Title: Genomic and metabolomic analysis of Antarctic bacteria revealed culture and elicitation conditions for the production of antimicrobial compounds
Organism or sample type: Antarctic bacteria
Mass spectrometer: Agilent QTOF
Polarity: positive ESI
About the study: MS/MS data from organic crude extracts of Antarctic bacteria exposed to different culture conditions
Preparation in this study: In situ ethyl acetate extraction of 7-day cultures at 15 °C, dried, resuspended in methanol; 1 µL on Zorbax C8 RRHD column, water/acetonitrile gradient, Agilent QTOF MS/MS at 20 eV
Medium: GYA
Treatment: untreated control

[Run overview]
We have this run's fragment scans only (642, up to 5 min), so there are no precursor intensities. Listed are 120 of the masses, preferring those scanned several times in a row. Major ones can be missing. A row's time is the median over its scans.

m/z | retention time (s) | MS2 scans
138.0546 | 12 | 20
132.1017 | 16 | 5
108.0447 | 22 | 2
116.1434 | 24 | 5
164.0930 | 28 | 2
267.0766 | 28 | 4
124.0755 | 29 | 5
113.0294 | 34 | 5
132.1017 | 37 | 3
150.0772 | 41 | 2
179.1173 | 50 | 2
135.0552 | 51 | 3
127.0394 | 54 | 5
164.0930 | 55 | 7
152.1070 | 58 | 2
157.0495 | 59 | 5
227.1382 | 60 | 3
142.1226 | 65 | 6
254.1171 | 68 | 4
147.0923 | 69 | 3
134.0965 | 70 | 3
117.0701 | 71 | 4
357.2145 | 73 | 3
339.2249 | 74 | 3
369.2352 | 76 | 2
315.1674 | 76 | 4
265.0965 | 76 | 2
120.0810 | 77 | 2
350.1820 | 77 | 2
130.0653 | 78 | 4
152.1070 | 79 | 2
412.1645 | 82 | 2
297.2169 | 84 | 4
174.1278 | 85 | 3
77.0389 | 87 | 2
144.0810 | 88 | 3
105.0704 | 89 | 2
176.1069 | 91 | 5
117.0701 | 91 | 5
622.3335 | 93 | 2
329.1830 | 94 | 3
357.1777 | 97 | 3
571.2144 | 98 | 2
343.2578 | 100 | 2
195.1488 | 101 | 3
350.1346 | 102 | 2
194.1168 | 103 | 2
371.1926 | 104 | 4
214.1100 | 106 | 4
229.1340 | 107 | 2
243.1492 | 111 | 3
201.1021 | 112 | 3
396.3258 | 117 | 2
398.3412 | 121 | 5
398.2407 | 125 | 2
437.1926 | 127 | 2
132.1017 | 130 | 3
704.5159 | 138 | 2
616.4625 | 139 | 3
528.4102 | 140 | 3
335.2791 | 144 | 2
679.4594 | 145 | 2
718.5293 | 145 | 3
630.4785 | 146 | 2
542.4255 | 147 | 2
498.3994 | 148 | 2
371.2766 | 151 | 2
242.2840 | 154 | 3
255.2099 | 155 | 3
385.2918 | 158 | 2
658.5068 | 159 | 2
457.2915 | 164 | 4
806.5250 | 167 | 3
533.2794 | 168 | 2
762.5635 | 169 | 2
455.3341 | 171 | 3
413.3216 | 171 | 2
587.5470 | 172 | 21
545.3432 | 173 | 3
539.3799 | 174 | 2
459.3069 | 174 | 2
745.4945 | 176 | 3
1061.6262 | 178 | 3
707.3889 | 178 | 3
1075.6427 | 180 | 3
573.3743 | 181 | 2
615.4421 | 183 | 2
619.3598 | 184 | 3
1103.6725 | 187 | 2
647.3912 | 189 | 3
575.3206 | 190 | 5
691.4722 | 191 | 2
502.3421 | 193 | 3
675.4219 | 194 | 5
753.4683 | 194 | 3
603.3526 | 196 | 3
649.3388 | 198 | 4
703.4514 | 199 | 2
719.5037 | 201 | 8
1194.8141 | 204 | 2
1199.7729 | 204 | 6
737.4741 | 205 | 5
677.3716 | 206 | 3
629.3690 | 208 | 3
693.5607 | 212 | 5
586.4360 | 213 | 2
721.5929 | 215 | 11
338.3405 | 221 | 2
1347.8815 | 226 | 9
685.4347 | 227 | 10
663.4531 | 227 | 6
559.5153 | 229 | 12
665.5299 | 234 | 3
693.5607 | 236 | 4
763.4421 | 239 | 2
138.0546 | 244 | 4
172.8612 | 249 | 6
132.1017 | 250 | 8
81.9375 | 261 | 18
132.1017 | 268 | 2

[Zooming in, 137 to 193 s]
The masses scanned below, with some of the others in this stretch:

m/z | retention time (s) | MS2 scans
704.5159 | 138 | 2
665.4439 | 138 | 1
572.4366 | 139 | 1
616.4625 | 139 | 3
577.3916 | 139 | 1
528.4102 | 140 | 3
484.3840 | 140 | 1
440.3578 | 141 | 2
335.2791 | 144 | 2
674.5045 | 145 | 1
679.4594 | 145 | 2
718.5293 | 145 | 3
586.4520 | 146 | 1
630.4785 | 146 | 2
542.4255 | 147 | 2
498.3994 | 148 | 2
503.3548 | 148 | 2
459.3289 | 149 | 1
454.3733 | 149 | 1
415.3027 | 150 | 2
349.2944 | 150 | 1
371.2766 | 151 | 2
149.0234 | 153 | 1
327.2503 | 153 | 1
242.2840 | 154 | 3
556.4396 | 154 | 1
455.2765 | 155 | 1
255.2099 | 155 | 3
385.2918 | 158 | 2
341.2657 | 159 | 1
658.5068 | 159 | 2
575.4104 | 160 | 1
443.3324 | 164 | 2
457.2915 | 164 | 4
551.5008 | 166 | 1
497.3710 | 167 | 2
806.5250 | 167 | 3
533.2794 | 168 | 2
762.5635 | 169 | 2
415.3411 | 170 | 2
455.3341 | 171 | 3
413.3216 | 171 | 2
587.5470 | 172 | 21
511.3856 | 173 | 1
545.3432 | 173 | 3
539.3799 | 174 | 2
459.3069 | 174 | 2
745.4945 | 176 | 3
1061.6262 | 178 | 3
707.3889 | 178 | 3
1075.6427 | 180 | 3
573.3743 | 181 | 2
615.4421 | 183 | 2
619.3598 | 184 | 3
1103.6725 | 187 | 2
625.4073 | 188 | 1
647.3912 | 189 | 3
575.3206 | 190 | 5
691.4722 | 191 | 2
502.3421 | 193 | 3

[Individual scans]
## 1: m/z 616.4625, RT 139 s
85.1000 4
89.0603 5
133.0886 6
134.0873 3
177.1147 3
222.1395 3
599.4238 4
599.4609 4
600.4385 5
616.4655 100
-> Tentative composition C30H66NO11+.

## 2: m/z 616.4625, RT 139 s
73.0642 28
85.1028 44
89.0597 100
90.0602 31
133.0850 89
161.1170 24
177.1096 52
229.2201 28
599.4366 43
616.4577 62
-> C30H66NO11+; most likely C30H62O11 as [M+NH4]+. No structure assigned. Confidence 0.91. Class: Organooxygen compounds.
Structure candidates for C30H62O11 [M+NH4]+, most likely first: CCCCCCCCCCOCCOCCOCCOCCOCCOCCOCCOCCOCCOCCO: 46%; none of these: 54%
Fragment ions: 73.0642: C4H9O+; 89.0597: C4H9O2+; 133.0850: C6H13O3+; 161.1170: C8H17O3+; 599.4366: C30H63O11+ (NH3 lost); 616.4577: C30H66NO11+ precursor

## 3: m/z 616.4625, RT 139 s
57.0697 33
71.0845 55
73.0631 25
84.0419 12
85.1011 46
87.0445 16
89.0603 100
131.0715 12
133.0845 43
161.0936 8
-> C30H66NO11+; most likely C30H62O11 as [M+NH4]+. No structure assigned. Confidence 0.96. Class: Organooxygen compounds.
Structure candidates for C30H62O11 [M+NH4]+, most likely first: CCCCCCCCCCOCCOCCOCCOCCOCCOCCOCCOCCOCCOCCO: 46%; none of these: 54%
Fragment ions: 57.0697: C4H9+; 71.0845: C5H11+; 73.0631: C4H9O+; 85.1011: C6H13+; 87.0445: C4H7O2+; 89.0603: C4H9O2+; 131.0715: C6H11O3+; 133.0845: C6H13O3+

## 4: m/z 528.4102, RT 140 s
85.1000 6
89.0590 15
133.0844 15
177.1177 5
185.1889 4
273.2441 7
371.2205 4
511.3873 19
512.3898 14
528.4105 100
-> The ion is C26H58NO9+. Confidence 0.95. Class: Organooxygen compounds.
Fragment ions: 85.1000: C6H13+; 89.0590: C4H9O2+; 133.0844: C6H13O3+; 185.1889: C12H25O+; 511.3873: C26H55O9+ (NH3 lost); 528.4105: C26H58NO9+ precursor

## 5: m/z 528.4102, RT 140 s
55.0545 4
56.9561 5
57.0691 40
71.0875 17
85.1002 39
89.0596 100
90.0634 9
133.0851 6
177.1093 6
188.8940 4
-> Tentatively CCCCCCCCCCOCCOCCOCCOCCOCCOCCOCCOCCO or a related isomer (C26H54O9, [M+NH4]+). Confidence 0.68. Class: Organooxygen compounds.
Fragment ions: 55.0545: C4H7+; 57.0691: C4H9+; 85.1002: C6H13+; 89.0596: C4H9O2+; 133.0851: C6H13O3+

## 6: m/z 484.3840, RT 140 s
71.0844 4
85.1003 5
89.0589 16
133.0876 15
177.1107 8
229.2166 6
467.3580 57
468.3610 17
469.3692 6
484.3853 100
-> The ion is C24H54NO8+. Confidence 0.99.
Fragment ions: 71.0844: C5H11+; 85.1003: C6H13+; 89.0589: C4H9O2+; 177.1107: C8H17O4+; 229.2166: C14H29O2+; 467.3580: C24H51O8+ (NH3 lost); 484.3853: C24H54NO8+ precursor

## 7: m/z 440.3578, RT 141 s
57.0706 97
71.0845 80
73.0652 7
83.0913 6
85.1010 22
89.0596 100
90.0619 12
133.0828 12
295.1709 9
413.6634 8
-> Tentatively CCCCCCCCCCOCCOCCOCCOCCOCCOCCO or a related isomer (C22H46O7, [M+NH4]+). Confidence 0.53. Class: Organooxygen compounds.
Fragment ions: 57.0706: C4H9+; 71.0845: C5H11+; 73.0652: C4H9O+; 85.1010: C6H13+; 89.0596: C4H9O2+

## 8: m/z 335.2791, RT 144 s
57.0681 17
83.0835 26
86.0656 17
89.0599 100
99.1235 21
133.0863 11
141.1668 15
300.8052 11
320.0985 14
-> Tentative composition C18H39O5+. Confidence 0.70.
Structure candidates for C18H38O5 [M+H]+, most likely first: 2-[2-[2-(2-decoxyethoxy)ethoxy]ethoxy]ethanol, CCCCCCCCCCOCCOCCOCCOCCO: 42%; none of these: 58%
Fragment ions: 57.0681: C4H9+

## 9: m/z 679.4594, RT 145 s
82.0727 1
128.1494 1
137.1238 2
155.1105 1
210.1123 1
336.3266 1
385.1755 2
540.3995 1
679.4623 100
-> Tentative composition C33H68NaO12+. This ion alone may not settle the call.

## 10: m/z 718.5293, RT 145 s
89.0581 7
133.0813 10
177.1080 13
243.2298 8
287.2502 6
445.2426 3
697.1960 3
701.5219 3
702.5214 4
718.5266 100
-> Tentative composition C35H76NO13+. This scan alone may not settle the call.

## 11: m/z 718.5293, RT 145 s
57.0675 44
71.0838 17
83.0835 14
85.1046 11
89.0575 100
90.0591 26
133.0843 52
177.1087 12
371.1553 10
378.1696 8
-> Tentative composition C35H76NO13+. This scan alone may not settle the call. Some main peaks are unassigned, so the spectrum may be mixed.

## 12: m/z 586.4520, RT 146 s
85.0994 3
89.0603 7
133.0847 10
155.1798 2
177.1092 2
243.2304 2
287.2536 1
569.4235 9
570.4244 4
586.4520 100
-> The ion is C29H64NO10+. Confidence 0.95.
Fragment ions: 85.0994: C6H13+; 89.0603: C4H9O2+; 133.0847: C6H13O3+; 155.1798: C11H23+; 243.2304: C15H31O2+; 569.4235: C29H61O10+ (NH3 lost); 586.4520: C29H64NO10+ precursor

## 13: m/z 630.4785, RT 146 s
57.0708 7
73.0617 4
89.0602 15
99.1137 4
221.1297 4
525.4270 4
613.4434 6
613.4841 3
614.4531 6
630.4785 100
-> Tentatively CCCCCCCCCCCOCCOCCOCCOCCOCCOCCOCCOCCOCCOCCO or a related isomer (C31H64O11, [M+NH4]+).

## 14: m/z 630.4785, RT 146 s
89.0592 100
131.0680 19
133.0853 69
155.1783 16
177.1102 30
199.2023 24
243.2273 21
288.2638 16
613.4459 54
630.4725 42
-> C31H68NO11+; most likely C31H64O11 as [M+NH4]+. No structure assigned. Confidence 0.90. Class: Organooxygen compounds.
Structure candidates for C31H64O11 [M+NH4]+, most likely first: CCCCCCCCCCCOCCOCCOCCOCCOCCOCCOCCOCCOCCOCCO: 48%; none of these: 52%
Fragment ions: 89.0592: C4H9O2+; 133.0853: C6H13O3+; 155.1783: C11H23+; 177.1102: C8H17O4+; 613.4459: C31H65O11+ (NH3 lost); 630.4725: C31H68NO11+ precursor

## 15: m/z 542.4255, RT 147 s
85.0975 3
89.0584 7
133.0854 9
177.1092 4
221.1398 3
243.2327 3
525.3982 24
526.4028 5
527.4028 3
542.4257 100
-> C27H60NO9+; most likely C27H56O9 as [M+NH4]+. No structure assigned. Confidence 0.92. Class: Organooxygen compounds.
Structure candidates for C27H56O9 [M+NH4]+, most likely first: CCCCCCCCCCCOCCOCCOCCOCCOCCOCCOCCOCCO: 47%; none of these: 53%
Fragment ions: 89.0584: C4H9O2+; 133.0854: C6H13O3+; 243.2327: C15H31O2+; 525.3982: C27H57O9+ (NH3 lost); 542.4257: C27H60NO9+ precursor

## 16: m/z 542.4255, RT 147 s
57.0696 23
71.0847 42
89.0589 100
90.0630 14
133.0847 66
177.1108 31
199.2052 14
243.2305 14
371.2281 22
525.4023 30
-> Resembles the [M+NH4]+ spectrum of Polidocanol (CCCCCCCCCCCCOCCOCCOCCOCCOCCOCCOCCOCCOCCO, m/z 600.4681); the precursor differs by -C3H6O. Ion C27H60NO9+, neutral C27H56O9. The link is tentative.
Fragment ions: 57.0696: C4H9+; 71.0847: C5H11+; 89.0589: C4H9O2+; 133.0847: C6H13O3+; 177.1108: C8H17O4+; 199.2052: C13H27O+; 243.2305: C15H31O2+; 371.2281: C16H35O9+; 525.4023: C27H57O9+ (NH3 lost)

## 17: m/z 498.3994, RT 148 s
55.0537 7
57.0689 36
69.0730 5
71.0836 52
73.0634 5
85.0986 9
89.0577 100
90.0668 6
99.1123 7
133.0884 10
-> The ion is C25H56NO8+. This scan alone may not settle the call. Some main peaks are unassigned, so the spectrum may be mixed.

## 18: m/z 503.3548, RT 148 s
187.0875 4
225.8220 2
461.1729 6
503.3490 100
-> Tentative composition C25H52NaO8+. This ion alone may not settle the call.

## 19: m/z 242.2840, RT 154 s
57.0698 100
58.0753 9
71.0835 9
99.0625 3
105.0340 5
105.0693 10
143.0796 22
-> The ion is C16H36N+. Confidence 1.00. Class: Organonitrogen compounds.
Fragment ions: 57.0698: C4H9+

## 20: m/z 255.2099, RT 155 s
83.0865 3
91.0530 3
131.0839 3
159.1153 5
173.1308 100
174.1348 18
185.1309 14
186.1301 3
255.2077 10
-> The ion is C19H27+. Confidence 1.00.
Fragment ions: 159.1153: C12H15+ (C7H12 lost); 173.1308: C13H17+ (C6H10 lost); 185.1309: C14H17+ (C5H10 lost); 255.2077: C19H27+ precursor

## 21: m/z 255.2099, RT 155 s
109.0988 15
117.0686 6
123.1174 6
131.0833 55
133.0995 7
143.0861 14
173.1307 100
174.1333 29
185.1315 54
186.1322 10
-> The ion is C19H27+. This scan alone may not settle the call. Confidence 0.98.
Fragment ions: 117.0686: C9H9+; 123.1174: C9H15+; 133.0995: C10H13+; 143.0861: C11H11+; 173.1307: C13H17+ (C6H10 lost); 185.1315: C14H17+ (C5H10 lost)

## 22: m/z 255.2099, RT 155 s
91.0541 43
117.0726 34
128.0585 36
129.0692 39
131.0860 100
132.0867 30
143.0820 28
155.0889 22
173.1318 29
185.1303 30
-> The ion is C19H27+. Confidence 0.93.
Fragment ions: 91.0541: C7H7+; 129.0692: C10H9+; 131.0860: C10H11+; 173.1318: C13H17+ (C6H10 lost); 185.1303: C14H17+ (C5H10 lost)

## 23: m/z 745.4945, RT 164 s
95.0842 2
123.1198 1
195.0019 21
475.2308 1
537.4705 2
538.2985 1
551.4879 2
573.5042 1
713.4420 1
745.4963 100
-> C38H75NaO10P+; most likely C38H75O10P as [M+Na]+. No structure assigned. Confidence 0.98. Class: Glycerophospholipids.
Fragment ions: 195.0019: C3H9NaO6P+; 745.4963: C38H75NaO10P+ precursor

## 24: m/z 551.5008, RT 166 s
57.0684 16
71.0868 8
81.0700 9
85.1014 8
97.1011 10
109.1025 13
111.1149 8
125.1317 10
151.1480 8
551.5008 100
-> The ion is C35H67O4+. This scan alone may not settle the call. Confidence 0.95.
Fragment ions: 57.0684: C4H9+; 71.0868: C5H11+; 81.0700: C6H9+; 85.1014: C6H13+; 97.1011: C7H13+; 111.1149: C8H15+; 125.1317: C9H17+; 151.1480: C11H19+; 551.5008: C35H67O4+ precursor

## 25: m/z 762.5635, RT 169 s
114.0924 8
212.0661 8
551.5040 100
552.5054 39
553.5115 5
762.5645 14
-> The ion is C41H81NO9P+. Confidence 0.95. Class: Glycerophospholipids.
Fragment ions: 114.0924: C6H12NO+; 212.0661: C6H15NO5P+; 551.5040: C35H67O4+; 762.5645: C41H81NO9P+ precursor

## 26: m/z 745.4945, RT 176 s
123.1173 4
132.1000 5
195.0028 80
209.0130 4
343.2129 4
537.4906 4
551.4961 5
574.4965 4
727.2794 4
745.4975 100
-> C38H75NaO10P+; most likely C38H75O10P as [M+Na]+. No structure assigned. Confidence 0.87. Class: Glycerophospholipids.
Fragment ions: 123.1173: C9H15+; 537.4906: C34H65O4+; 745.4975: C38H75NaO10P+ precursor

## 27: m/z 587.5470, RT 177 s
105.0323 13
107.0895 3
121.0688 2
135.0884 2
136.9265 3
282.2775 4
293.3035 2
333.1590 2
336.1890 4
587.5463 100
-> Tentatively N-[2-(hexadecanoylamino)ethyl]octadecanamide, CCCCCCCCCCCCCCCCCC(=O)NCCNC(=O)CCCCCCCCCCCCCCC or a related isomer (C36H72N2O2, [M+Na]+). This ion alone may not settle the call. Confidence 0.69.
Fragment ions: 135.0884: C6H12N2Na+; 282.2775: C18H36NO+; 587.5463: C36H72N2NaO2+ precursor

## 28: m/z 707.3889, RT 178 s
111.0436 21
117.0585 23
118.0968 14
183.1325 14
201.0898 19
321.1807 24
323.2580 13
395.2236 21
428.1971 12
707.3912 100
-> Fragments with one fitting formula: 118.0968 C4H12N3O+.

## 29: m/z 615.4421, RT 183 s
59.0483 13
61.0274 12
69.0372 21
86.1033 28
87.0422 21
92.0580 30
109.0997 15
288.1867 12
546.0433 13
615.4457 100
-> Fragments with one fitting formula: 87.0422 C4H7O2+, 61.0274 C2H5O2+, 59.0483 C3H7O+.

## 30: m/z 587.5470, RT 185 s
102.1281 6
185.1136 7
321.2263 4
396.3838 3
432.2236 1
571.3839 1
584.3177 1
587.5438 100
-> The ion is C36H72N2NaO2+. This ion alone may not settle the call.

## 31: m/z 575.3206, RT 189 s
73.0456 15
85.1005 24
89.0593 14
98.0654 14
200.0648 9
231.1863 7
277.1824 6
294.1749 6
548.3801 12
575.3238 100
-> Fragments with one fitting formula: 89.0593 C4H9O2+, 85.1005 C6H13+. Often a marker: 89.0593 (polyethylene glycol unit); isomers are possible.

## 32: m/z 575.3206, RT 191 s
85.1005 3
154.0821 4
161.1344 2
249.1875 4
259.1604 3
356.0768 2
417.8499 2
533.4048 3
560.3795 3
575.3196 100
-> Fragments with one fitting formula: 85.1005 C6H13+.

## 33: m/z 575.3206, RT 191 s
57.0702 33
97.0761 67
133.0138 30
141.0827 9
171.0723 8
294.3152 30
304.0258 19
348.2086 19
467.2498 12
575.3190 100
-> Fragments with one fitting formula: 97.0761 C5H9N2+, 57.0702 C4H9+.

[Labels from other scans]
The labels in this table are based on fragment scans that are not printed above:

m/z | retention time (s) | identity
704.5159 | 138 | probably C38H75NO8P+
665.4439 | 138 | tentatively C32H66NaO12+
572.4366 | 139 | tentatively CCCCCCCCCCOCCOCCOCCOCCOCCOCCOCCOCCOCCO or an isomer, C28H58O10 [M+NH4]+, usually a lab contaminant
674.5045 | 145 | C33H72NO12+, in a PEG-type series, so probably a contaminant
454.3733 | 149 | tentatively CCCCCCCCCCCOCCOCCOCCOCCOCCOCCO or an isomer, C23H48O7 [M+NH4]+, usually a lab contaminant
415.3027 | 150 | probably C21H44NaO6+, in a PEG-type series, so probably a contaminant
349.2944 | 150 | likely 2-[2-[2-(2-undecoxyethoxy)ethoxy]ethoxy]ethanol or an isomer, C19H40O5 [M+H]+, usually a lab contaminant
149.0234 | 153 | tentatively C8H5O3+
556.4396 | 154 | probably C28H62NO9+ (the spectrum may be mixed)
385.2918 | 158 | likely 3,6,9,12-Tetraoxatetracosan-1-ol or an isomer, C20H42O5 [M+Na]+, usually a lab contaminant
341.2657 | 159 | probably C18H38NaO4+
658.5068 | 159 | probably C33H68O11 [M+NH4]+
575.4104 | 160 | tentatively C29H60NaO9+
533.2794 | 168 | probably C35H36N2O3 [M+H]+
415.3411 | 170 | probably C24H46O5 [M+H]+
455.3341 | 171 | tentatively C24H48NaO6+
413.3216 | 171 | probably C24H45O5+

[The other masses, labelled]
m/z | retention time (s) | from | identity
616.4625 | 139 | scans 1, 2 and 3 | probably C30H62O11 [M+NH4]+, in a PEG-type series, so probably a contaminant
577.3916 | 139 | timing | probably [M+Na]+ of the molecule that gives 572.4366 (tentatively CCCCCCCCCCOCCOCCOCCOCCOCCOCCOCCOCCOCCO or an isomer), usually a lab contaminant
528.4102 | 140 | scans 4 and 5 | tentatively CCCCCCCCCCOCCOCCOCCOCCOCCOCCOCCOCCO or an isomer, C26H54O9 [M+NH4]+, usually a lab contaminant
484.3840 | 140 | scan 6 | C24H54NO8+, in a PEG-type series, so probably a contaminant
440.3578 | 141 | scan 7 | tentatively CCCCCCCCCCOCCOCCOCCOCCOCCOCCO or an isomer, C22H46O7 [M+NH4]+, usually a lab contaminant
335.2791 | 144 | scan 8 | tentatively C18H39O5+
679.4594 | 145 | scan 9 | tentatively C33H68NaO12+
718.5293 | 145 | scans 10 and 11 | tentatively C35H76NO13+, in a PEG-type series, so probably a contaminant
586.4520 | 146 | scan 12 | C29H64NO10+, in a PEG-type series, so probably a contaminant
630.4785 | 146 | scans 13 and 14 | tentatively CCCCCCCCCCCOCCOCCOCCOCCOCCOCCOCCOCCOCCOCCO or an isomer, C31H64O11 [M+NH4]+, usually a lab contaminant
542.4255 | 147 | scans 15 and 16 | probably C27H56O9 [M+NH4]+, in a PEG-type series, so probably a contaminant
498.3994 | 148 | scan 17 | probably C25H56NO8+ (the spectrum may be mixed), in a PEG-type series, so probably a contaminant
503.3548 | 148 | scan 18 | tentatively C25H52NaO8+, in a PEG-type series, so probably a contaminant
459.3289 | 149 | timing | probably [M+Na]+ of the molecule that gives 454.3733 (tentatively CCCCCCCCCCCOCCOCCOCCOCCOCCOCCO or an isomer), usually a lab contaminant
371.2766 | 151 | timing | probably [M+Na]+ of the molecule that gives 349.2944 (C19H40O5), usually a lab contaminant
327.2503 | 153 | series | likely a PEG-type polymer or detergent, in a series 44.026 Da apart in neutral mass
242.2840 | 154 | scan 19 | C16H36N+
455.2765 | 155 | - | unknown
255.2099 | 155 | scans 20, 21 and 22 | C19H27+
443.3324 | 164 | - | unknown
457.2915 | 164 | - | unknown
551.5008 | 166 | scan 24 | probably C35H67O4+
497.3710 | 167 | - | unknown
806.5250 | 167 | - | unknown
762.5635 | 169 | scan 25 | C41H81NO9P+
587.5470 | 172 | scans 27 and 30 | tentatively N-[2-(hexadecanoylamino)ethyl]octadecanamide or an isomer, C36H72N2O2 [M+Na]+, usually a lab contaminant
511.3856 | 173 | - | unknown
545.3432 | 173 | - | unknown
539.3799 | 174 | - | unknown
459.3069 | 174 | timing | probably [M+2Na-H]+ of the molecule that gives 415.3411 (C24H46O5)
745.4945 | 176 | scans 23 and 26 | probably C38H75O10P [M+Na]+
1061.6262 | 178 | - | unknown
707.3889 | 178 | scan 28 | unknown
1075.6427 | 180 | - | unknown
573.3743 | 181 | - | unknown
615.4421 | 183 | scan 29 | unknown
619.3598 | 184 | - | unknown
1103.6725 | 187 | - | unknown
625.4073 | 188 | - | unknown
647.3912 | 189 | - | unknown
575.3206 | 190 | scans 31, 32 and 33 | unknown
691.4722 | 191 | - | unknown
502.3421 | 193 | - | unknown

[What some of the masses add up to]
- At 139 s, 2 masses probably come from one molecule, tentatively CCCCCCCCCCOCCOCCOCCOCCOCCOCCOCCOCCOCCO or an isomer (C28H58O10), usually a lab contaminant: 572.4366 [M+NH4]+ and 577.3916 [M+Na]+.
- At 149 s, 2 masses probably come from one molecule, tentatively CCCCCCCCCCCOCCOCCOCCOCCOCCOCCO or an isomer (C23H48O7), usually a lab contaminant: 454.3733 [M+NH4]+ and 459.3289 [M+Na]+.
- At 150 s, 2 masses probably come from one molecule, likely 2-[2-[2-(2-undecoxyethoxy)ethoxy]ethoxy]ethanol or an isomer (C19H40O5), usually a lab contaminant: 349.2944 [M+H]+ and 371.2766 [M+Na]+.
- At 170 s, 2 masses probably come from one molecule, C24H46O5: 415.3411 [M+H]+ and 459.3069 [M+2Na-H]+.